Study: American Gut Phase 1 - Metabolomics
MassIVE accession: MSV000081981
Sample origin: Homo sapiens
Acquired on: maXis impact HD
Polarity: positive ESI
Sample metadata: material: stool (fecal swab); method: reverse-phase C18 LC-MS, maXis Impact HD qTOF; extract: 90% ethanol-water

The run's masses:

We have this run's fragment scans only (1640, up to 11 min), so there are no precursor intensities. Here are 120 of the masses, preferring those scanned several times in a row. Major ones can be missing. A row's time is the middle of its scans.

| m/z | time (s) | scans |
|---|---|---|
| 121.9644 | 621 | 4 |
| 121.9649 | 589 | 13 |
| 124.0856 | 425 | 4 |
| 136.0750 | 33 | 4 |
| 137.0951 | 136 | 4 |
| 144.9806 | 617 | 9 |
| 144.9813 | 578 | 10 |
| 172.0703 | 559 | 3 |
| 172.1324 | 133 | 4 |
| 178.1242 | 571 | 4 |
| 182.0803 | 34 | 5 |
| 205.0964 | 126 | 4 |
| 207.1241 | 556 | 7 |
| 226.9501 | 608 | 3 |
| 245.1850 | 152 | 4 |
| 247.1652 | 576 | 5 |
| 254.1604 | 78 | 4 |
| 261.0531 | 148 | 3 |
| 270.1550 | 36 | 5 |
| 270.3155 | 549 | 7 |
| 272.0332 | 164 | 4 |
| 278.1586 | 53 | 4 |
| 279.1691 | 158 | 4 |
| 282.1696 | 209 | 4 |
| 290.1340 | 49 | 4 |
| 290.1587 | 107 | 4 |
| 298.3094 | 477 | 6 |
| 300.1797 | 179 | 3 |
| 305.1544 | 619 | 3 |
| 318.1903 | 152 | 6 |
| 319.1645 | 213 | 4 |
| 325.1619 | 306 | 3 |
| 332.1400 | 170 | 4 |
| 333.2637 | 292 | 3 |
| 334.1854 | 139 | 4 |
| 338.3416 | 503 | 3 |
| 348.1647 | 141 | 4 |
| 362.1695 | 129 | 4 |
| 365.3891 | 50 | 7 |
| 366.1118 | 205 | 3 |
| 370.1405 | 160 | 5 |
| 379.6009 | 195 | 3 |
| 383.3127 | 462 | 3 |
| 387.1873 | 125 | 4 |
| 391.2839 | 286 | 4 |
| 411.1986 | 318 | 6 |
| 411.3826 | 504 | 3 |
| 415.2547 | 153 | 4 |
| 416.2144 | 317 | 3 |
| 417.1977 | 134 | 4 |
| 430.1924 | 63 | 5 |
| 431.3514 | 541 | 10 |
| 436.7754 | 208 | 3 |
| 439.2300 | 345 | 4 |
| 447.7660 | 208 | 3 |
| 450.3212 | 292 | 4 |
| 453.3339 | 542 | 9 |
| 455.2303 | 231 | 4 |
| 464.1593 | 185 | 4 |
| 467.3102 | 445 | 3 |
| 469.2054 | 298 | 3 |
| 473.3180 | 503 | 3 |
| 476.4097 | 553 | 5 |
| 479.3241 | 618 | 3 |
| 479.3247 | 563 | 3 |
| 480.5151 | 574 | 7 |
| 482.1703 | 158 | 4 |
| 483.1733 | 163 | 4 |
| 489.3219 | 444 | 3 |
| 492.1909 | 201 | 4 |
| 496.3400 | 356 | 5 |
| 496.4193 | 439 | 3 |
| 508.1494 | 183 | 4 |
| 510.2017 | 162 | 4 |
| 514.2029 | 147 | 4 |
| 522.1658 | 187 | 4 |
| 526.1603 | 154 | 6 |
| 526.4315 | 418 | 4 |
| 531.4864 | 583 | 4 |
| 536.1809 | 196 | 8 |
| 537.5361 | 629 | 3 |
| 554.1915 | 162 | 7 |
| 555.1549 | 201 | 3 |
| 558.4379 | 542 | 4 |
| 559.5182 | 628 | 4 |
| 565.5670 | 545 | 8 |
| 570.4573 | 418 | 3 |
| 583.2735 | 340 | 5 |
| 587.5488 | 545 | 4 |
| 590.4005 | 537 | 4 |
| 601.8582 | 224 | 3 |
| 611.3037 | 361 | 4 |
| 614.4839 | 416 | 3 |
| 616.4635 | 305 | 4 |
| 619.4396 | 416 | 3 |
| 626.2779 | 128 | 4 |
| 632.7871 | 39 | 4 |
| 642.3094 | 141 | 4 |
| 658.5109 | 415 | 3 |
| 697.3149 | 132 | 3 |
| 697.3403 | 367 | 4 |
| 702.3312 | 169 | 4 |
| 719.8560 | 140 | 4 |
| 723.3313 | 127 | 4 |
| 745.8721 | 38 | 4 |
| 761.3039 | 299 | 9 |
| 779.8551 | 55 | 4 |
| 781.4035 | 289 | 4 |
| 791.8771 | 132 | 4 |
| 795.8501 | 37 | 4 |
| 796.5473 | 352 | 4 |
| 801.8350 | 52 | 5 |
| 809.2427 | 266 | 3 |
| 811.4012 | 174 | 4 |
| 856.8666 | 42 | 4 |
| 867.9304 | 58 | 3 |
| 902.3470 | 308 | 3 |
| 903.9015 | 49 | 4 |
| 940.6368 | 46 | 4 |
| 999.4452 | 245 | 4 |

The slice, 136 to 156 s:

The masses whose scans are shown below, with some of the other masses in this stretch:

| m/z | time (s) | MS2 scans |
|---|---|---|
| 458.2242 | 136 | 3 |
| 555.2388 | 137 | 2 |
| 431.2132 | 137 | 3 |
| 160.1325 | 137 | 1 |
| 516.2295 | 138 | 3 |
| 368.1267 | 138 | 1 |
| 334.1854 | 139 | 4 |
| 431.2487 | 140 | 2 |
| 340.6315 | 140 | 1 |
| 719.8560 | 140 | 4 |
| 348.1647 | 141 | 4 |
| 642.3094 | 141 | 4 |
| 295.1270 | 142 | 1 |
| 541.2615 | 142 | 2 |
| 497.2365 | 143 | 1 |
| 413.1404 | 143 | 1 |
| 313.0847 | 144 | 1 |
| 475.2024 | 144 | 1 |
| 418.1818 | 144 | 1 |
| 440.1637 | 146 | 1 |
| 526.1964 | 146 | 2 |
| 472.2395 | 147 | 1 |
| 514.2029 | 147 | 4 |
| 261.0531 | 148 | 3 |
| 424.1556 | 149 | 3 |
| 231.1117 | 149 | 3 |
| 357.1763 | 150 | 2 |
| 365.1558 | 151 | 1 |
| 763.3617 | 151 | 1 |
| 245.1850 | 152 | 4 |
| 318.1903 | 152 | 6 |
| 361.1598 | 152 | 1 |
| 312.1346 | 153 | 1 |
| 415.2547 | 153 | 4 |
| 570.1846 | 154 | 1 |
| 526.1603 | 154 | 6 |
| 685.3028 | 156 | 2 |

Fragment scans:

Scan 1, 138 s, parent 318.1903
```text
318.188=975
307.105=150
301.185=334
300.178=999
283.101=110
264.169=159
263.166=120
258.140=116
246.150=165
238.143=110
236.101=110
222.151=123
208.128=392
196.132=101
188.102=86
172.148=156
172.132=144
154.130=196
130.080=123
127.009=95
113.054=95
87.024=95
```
Tentative composition C15H28NO6+. This scan alone may not settle the call.

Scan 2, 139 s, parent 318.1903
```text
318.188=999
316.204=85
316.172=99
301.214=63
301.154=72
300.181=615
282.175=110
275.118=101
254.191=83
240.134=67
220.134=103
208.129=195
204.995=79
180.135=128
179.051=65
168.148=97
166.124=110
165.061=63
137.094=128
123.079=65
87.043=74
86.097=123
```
Tentative composition C15H28NO6+. This scan alone may not settle the call.

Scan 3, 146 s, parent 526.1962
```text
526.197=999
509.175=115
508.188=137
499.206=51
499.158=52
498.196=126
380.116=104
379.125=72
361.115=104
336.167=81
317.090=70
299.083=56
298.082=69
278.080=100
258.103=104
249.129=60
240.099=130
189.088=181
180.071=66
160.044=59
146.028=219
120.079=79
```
Ranked ion formulas (unconfirmed): C26H34NNaO7P+, score 0.37.

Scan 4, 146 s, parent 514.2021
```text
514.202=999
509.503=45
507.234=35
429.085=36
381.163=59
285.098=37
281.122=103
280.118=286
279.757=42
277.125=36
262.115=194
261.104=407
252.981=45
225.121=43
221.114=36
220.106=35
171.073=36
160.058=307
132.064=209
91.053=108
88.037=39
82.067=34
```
The ion is C22H32N3O11+. This scan alone may not settle the call.

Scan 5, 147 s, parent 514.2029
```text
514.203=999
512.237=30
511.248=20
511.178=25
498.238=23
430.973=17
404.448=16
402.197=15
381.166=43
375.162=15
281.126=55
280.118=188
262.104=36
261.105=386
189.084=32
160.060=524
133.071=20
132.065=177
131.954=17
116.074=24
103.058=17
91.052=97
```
Likely O=C(O)CN(CCN(CC(=O)O)CC(=O)O)CCN(CC(=O)O)C(COCc1ccccc1)C(=O)O (C22H31N3O11, [M+H]+). (p = 0.71). Likely class: Carboxylic acids and derivatives.
Possible structures for C22H31N3O11 [M+H]+ (probability):
- O=C(O)CN(CCN(CC(=O)O)CC(=O)O)CCN(CC(=O)O)C(COCc1ccccc1)C(=O)O (71%)
- none of these (29%)
Peak formulas, by exact mass:
- 514.203: precursor
- 381.166: C18H25N2O7+
- 281.126: C14H19NO5+•
- 280.118: C14H18NO5+
- 160.060: C6H10NO4+
- 132.065: C5H10NO3+

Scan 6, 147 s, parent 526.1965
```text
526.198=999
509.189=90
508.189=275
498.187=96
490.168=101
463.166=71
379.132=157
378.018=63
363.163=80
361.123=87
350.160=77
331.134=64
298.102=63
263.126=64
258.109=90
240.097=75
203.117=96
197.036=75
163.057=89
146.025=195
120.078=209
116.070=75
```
Ranked ion formulas (unconfirmed): C28H30F2N3O3S+, score 0.25. Small ions: 116.070 C5H10NO2+.

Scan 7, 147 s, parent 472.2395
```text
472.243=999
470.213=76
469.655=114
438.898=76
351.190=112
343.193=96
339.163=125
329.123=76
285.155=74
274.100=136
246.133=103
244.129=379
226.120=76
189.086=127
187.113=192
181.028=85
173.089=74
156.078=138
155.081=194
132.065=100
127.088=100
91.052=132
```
Small ions: 132.065 C5H10NO3+.

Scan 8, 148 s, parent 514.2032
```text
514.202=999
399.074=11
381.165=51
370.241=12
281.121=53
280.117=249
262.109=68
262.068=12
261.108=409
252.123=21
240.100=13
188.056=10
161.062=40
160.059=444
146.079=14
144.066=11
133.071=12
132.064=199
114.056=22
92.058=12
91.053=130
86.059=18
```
Likely O=C(O)CN(CCN(CC(=O)O)CC(=O)O)CCN(CC(=O)O)C(COCc1ccccc1)C(=O)O (C22H31N3O11, [M+H]+). (p = 0.72). Likely class: Carboxylic acids and derivatives.
Possible structures for C22H31N3O11 [M+H]+ (probability):
- O=C(O)CN(CCN(CC(=O)O)CC(=O)O)CCN(CC(=O)O)C(COCc1ccccc1)C(=O)O (72%)
- none of these (28%)
Peak formulas, by exact mass:
- 514.202: precursor
- 381.165: C18H25N2O7+
- 280.117: C14H18NO5+
- 261.108: C10H17N2O6+
- 252.123: C13H18NO4+
- 160.059: C6H10NO4+
- 91.053: C7H7+ benzyl/tropylium

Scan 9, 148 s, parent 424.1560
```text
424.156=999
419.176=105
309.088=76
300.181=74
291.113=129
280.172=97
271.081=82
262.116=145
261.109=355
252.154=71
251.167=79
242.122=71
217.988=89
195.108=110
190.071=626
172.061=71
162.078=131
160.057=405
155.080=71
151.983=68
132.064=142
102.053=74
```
Tentative composition C15H26N3O11+. This scan alone may not settle the call. (p = 0.84).
Possible structures for C15H25N3O11 [M+H]+ (probability):
- O=C(O)CN(CCN(CC(=O)O)CC(CO)N(CC(=O)O)CC(=O)O)CC(=O)O (28%)
- none of these (72%)
Peak formulas, by exact mass:
- 424.156: precursor
- 271.081: C12H15O7+
- 261.109: C10H17N2O6+
- 252.154: C9H22N3O5+
- 242.122: C8H20NO7+
- 190.071: C7H12NO5+
- 172.061: C7H10NO4+
- 162.078: C9H10N2O+•
- 151.983: C2H2NO7+

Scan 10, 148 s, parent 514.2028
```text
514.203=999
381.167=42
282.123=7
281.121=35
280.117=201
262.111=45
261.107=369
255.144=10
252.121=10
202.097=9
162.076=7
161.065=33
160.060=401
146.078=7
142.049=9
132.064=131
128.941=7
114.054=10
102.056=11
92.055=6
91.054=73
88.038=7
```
Likely O=C(O)CN(CCN(CC(=O)O)CC(=O)O)CCN(CC(=O)O)C(COCc1ccccc1)C(=O)O (C22H31N3O11, [M+H]+). (p = 0.73). Likely class: Carboxylic acids and derivatives.
Possible structures for C22H31N3O11 [M+H]+ (probability):
- O=C(O)CN(CCN(CC(=O)O)CC(=O)O)CCN(CC(=O)O)C(COCc1ccccc1)C(=O)O (73%)
- none of these (27%)
Peak formulas, by exact mass:
- 514.203: precursor
- 381.167: C21H23N3O4+•
- 280.117: C14H18NO5+
- 261.107: C10H17N2O6+
- 160.060: C6H10NO4+
- 91.054: C7H7+ benzyl/tropylium

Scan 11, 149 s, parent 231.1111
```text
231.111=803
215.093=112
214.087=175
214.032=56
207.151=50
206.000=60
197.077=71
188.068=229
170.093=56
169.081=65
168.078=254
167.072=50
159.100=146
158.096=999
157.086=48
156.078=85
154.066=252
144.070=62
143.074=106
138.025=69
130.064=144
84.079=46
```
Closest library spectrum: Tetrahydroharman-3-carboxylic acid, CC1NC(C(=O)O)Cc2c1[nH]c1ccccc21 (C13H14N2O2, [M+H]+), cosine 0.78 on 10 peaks; too weak to name it. Small ions: 158.096 C11H12N+, 130.064 C9H8N+.

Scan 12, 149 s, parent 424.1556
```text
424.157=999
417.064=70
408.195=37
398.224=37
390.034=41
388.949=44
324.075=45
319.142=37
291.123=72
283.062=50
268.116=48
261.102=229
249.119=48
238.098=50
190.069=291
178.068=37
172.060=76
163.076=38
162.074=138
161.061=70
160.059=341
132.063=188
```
Tentative composition C15H26N3O11+.

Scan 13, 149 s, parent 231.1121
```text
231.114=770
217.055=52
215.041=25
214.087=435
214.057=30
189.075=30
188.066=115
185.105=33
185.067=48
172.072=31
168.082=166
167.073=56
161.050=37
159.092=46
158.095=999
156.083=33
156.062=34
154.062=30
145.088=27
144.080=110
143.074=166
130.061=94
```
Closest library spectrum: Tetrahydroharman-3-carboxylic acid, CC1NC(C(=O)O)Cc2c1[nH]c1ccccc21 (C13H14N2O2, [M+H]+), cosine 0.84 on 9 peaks; too weak to name it. Ranked ion formulas (unconfirmed): C13H15N2O2+, score 0.99. Top candidate: [M+H]+ of C13H14N2O2. Under C13H15N2O2+: fragment formulas: 214.087 C13H12NO2+, 159.092 C10H11N2+, 158.095 C11H12N+, 144.080 C10H10N+.

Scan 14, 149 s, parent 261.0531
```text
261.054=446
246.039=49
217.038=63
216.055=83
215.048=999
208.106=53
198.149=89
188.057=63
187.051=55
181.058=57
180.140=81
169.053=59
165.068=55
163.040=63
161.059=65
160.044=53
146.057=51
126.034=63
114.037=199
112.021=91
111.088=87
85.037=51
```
Tentatively CC1(C)SC2C(C(=O)O)NC(=O)N2C1C(=O)O (C9H12N2O5S, [M+H]+). (p = 0.68). Likely class: Carboxylic acids and derivatives.
Possible structures for C9H12N2O5S [M+H]+ (probability):
- CC1(C)SC2C(C(=O)O)NC(=O)N2C1C(=O)O (68%)
- none of these (32%)
Peak formulas, by exact mass:
- 261.054: precursor
- 215.048: C8H11N2O3S+ (loss of CH2O2)
- 114.037: C5H8NS+
- 112.021: C5H6NS+

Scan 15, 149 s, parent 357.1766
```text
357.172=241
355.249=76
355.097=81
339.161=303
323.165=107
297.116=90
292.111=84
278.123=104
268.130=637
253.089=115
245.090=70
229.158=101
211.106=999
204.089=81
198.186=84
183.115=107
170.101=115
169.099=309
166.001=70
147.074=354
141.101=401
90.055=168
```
C15H25N4O6+; most likely C15H24N4O6 as [M+H]+. No structure assigned. This scan alone may not settle the call. (p = 0.71).
Peak formulas, by exact mass:
- 357.172: precursor
- 268.130: C12H18N3O4+ (loss of C3H7NO2)
- 245.090: C13H13N2O3+
- 229.158: C14H19N3+•
- 198.186: C12H24NO+
- 141.101: C7H13N2O+
- 90.055: C3H8NO2+

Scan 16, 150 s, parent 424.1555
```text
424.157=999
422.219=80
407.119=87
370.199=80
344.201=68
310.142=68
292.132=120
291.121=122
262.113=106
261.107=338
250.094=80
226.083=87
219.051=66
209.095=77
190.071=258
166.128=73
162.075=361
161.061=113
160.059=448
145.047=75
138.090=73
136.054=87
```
Tentative composition C15H26N3O11+. This scan alone may not settle the call.

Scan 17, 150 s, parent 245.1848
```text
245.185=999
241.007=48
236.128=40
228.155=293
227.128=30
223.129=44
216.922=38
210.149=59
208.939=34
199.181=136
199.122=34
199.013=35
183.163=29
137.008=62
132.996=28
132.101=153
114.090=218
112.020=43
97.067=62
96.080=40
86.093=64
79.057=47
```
Tentative composition C12H25N2O3+. This scan alone may not settle the call.

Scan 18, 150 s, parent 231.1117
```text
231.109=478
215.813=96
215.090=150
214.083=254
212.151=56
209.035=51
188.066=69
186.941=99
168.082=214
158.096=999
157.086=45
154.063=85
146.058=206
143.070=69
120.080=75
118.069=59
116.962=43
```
Likely Tetrahydroharman-3-carboxylic acid, CC1NC(C(=O)O)Cc2c1[nH]c1ccccc21 (C13H14N2O2, [M+H]+). (p = 0.76). Likely class: Harmala alkaloids. This scan alone may not settle the call.
Possible structures for C13H14N2O2 [M+H]+ (probability):
- Tetrahydroharman-3-carboxylic acid, CC1NC(C(=O)O)Cc2c1[nH]c1ccccc21 (76%)
- none of these (24%)
Peak formulas, by exact mass:
- 158.096: C11H12N+ (loss of C2H3NO2)
- 120.080: C8H10N+

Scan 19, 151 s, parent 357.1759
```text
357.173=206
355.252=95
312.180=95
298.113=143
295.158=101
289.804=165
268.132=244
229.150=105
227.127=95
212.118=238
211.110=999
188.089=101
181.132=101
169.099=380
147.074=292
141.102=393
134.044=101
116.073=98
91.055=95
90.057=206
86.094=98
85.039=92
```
C15H25N4O6+; most likely C15H24N4O6 as [M+H]+. No structure assigned. (p = 0.83). Likely class: Carboxylic acids and derivatives. This scan alone may not settle the call.
Possible structures for C15H24N4O6 [M+H]+ (probability):
- CC(C)CC1NC(=O)C(CC(=O)NCC(=O)NC(C)C(=O)O)NC1=O (in silico) (11%)
- none of these (89%)
Peak formulas, by exact mass:
- 357.173: precursor
- 227.127: C12H19O4+
- 212.118: C13H14N3+
- 211.110: C13H13N3+•
- 141.102: C7H13N2O+
- 134.044: C4H8NO4+
- 91.055: C7H7+
- 85.039: C3H5N2O+

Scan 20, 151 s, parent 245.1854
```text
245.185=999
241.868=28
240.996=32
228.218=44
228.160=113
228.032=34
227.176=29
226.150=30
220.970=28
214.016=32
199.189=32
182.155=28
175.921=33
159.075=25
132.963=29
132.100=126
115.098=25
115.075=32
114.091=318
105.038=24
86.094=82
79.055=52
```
C12H25N2O3+; most likely C12H24N2O3 as [M+H]+. No structure assigned. (p = 0.79).
Possible structures for C12H24N2O3 [M+H]+ (probability):
- N-(6-aminohexanoyl)-6-aminohexanoic acid, NCCCCCC(=O)NCCCCCC(=O)O (14%)
- 2-(6-aminohexanoylamino)-3-methylpentanoic acid, CCC(C)C(NC(=O)CCCCCN)C(=O)O (13%)
- none of these (73%)
Peak formulas, by exact mass:
- 245.185: precursor
- 228.160: C12H22NO3+ (loss of NH3)
- 227.176: C12H23N2O2+ (loss of H2O)
- 115.075: C6H11O2+
- 114.091: C6H12NO+
- 79.055: C6H7+

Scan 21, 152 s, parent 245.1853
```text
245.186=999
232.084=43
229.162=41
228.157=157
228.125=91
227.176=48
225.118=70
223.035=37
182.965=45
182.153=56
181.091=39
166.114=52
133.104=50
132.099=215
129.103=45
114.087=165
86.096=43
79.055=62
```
Tentative composition C12H25N2O3+.

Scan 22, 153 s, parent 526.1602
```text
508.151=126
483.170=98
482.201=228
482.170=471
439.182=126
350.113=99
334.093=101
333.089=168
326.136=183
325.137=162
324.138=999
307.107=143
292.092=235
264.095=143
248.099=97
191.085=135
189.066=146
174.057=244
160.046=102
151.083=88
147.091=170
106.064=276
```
Tentative composition C21H28N5O9S+. (p = 0.63).
Peak formulas, by exact mass:
- 508.151: C21H26N5O8S+ (loss of H2O)
- 482.170: C20H28N5O7S+ (loss of CO2)
- 439.182: C19H27N4O8+ (loss of C2HNOS)
- 333.089: C16H17N2O4S+
- 248.099: C7H14N5O5+
- 189.066: C10H9N2O2+
- 147.091: C9H11N2+

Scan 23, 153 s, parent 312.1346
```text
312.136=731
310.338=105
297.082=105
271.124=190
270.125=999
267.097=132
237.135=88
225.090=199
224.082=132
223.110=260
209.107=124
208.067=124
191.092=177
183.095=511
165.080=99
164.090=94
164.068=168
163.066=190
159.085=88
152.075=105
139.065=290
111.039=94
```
Tentative composition C17H18N3O3+.

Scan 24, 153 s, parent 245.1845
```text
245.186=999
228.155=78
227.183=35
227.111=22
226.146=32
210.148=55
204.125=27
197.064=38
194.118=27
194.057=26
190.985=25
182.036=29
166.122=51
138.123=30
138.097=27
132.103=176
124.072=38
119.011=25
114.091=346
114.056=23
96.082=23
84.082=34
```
C12H25N2O3+; most likely C12H24N2O3 as [M+H]+. No structure assigned. This scan alone may not settle the call. (p = 0.74).
Possible structures for C12H24N2O3 [M+H]+ (probability):
- Leucylleucine, CC(C)CC(N)C(=O)NC(CC(C)C)C(=O)O (10%)
- H-Leu-Ile-OH, CCC(C)C(NC(=O)C(N)CC(C)C)C(=O)O (3%)
- none of these (87%)
Peak formulas, by exact mass:
- 245.186: precursor
- 210.148: C12H20NO2+ (loss of H2O + NH3)
- 166.122: C10H16NO+
- 114.091: C6H12NO+
- 96.082: C6H10N+

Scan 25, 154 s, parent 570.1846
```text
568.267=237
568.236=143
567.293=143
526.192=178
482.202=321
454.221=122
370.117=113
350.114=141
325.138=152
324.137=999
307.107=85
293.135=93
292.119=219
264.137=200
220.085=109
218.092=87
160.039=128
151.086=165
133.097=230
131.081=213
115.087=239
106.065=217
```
Precursor loses CO2 to 526.192. Small ions: 133.097 C5H13N2O2+, 131.081 C5H11N2O2+, 115.087 C5H11N2O+, 106.065 C7H8N+.

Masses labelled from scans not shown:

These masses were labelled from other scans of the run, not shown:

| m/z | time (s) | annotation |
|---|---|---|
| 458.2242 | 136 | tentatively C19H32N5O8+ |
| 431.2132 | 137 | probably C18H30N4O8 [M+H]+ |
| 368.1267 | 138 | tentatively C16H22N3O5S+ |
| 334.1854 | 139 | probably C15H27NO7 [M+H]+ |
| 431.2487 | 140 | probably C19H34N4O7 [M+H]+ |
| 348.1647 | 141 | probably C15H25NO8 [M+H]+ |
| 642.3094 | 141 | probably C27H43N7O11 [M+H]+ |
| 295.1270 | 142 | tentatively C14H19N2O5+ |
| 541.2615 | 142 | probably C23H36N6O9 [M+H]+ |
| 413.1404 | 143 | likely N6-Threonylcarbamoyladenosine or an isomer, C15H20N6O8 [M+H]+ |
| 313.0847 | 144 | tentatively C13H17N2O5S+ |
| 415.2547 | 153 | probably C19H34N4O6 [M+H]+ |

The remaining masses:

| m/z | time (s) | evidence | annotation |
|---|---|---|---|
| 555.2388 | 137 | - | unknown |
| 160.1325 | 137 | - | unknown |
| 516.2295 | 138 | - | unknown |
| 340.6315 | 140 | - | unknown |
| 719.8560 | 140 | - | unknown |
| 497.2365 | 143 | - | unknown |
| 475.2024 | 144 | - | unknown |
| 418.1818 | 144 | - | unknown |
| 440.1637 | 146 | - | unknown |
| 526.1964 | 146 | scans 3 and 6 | unknown |
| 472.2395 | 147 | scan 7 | unknown |
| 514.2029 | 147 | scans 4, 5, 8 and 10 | likely O=C(O)CN(CCN(CC(=O)O)CC(=O)O)CCN(CC(=O)O)C(COCc1ccccc1)C(=O)O, C22H31N3O11 [M+H]+ |
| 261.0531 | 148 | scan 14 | tentatively CC1(C)SC2C(C(=O)O)NC(=O)N2C1C(=O)O, C9H12N2O5S [M+H]+ |
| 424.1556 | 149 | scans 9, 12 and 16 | tentatively C15H26N3O11+ |
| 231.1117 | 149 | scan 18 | likely Tetrahydroharman-3-carboxylic acid, C13H14N2O2 [M+H]+ |
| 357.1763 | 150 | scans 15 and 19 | probably C15H24N4O6 [M+H]+ |
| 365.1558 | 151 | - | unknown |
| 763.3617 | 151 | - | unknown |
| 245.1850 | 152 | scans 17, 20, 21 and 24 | probably C12H24N2O3 [M+H]+ |
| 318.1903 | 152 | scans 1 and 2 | tentatively C15H28NO6+ |
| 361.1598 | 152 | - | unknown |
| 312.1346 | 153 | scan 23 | tentatively C17H18N3O3+ |
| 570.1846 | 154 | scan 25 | unknown |
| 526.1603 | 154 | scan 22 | tentatively C21H28N5O9S+ |
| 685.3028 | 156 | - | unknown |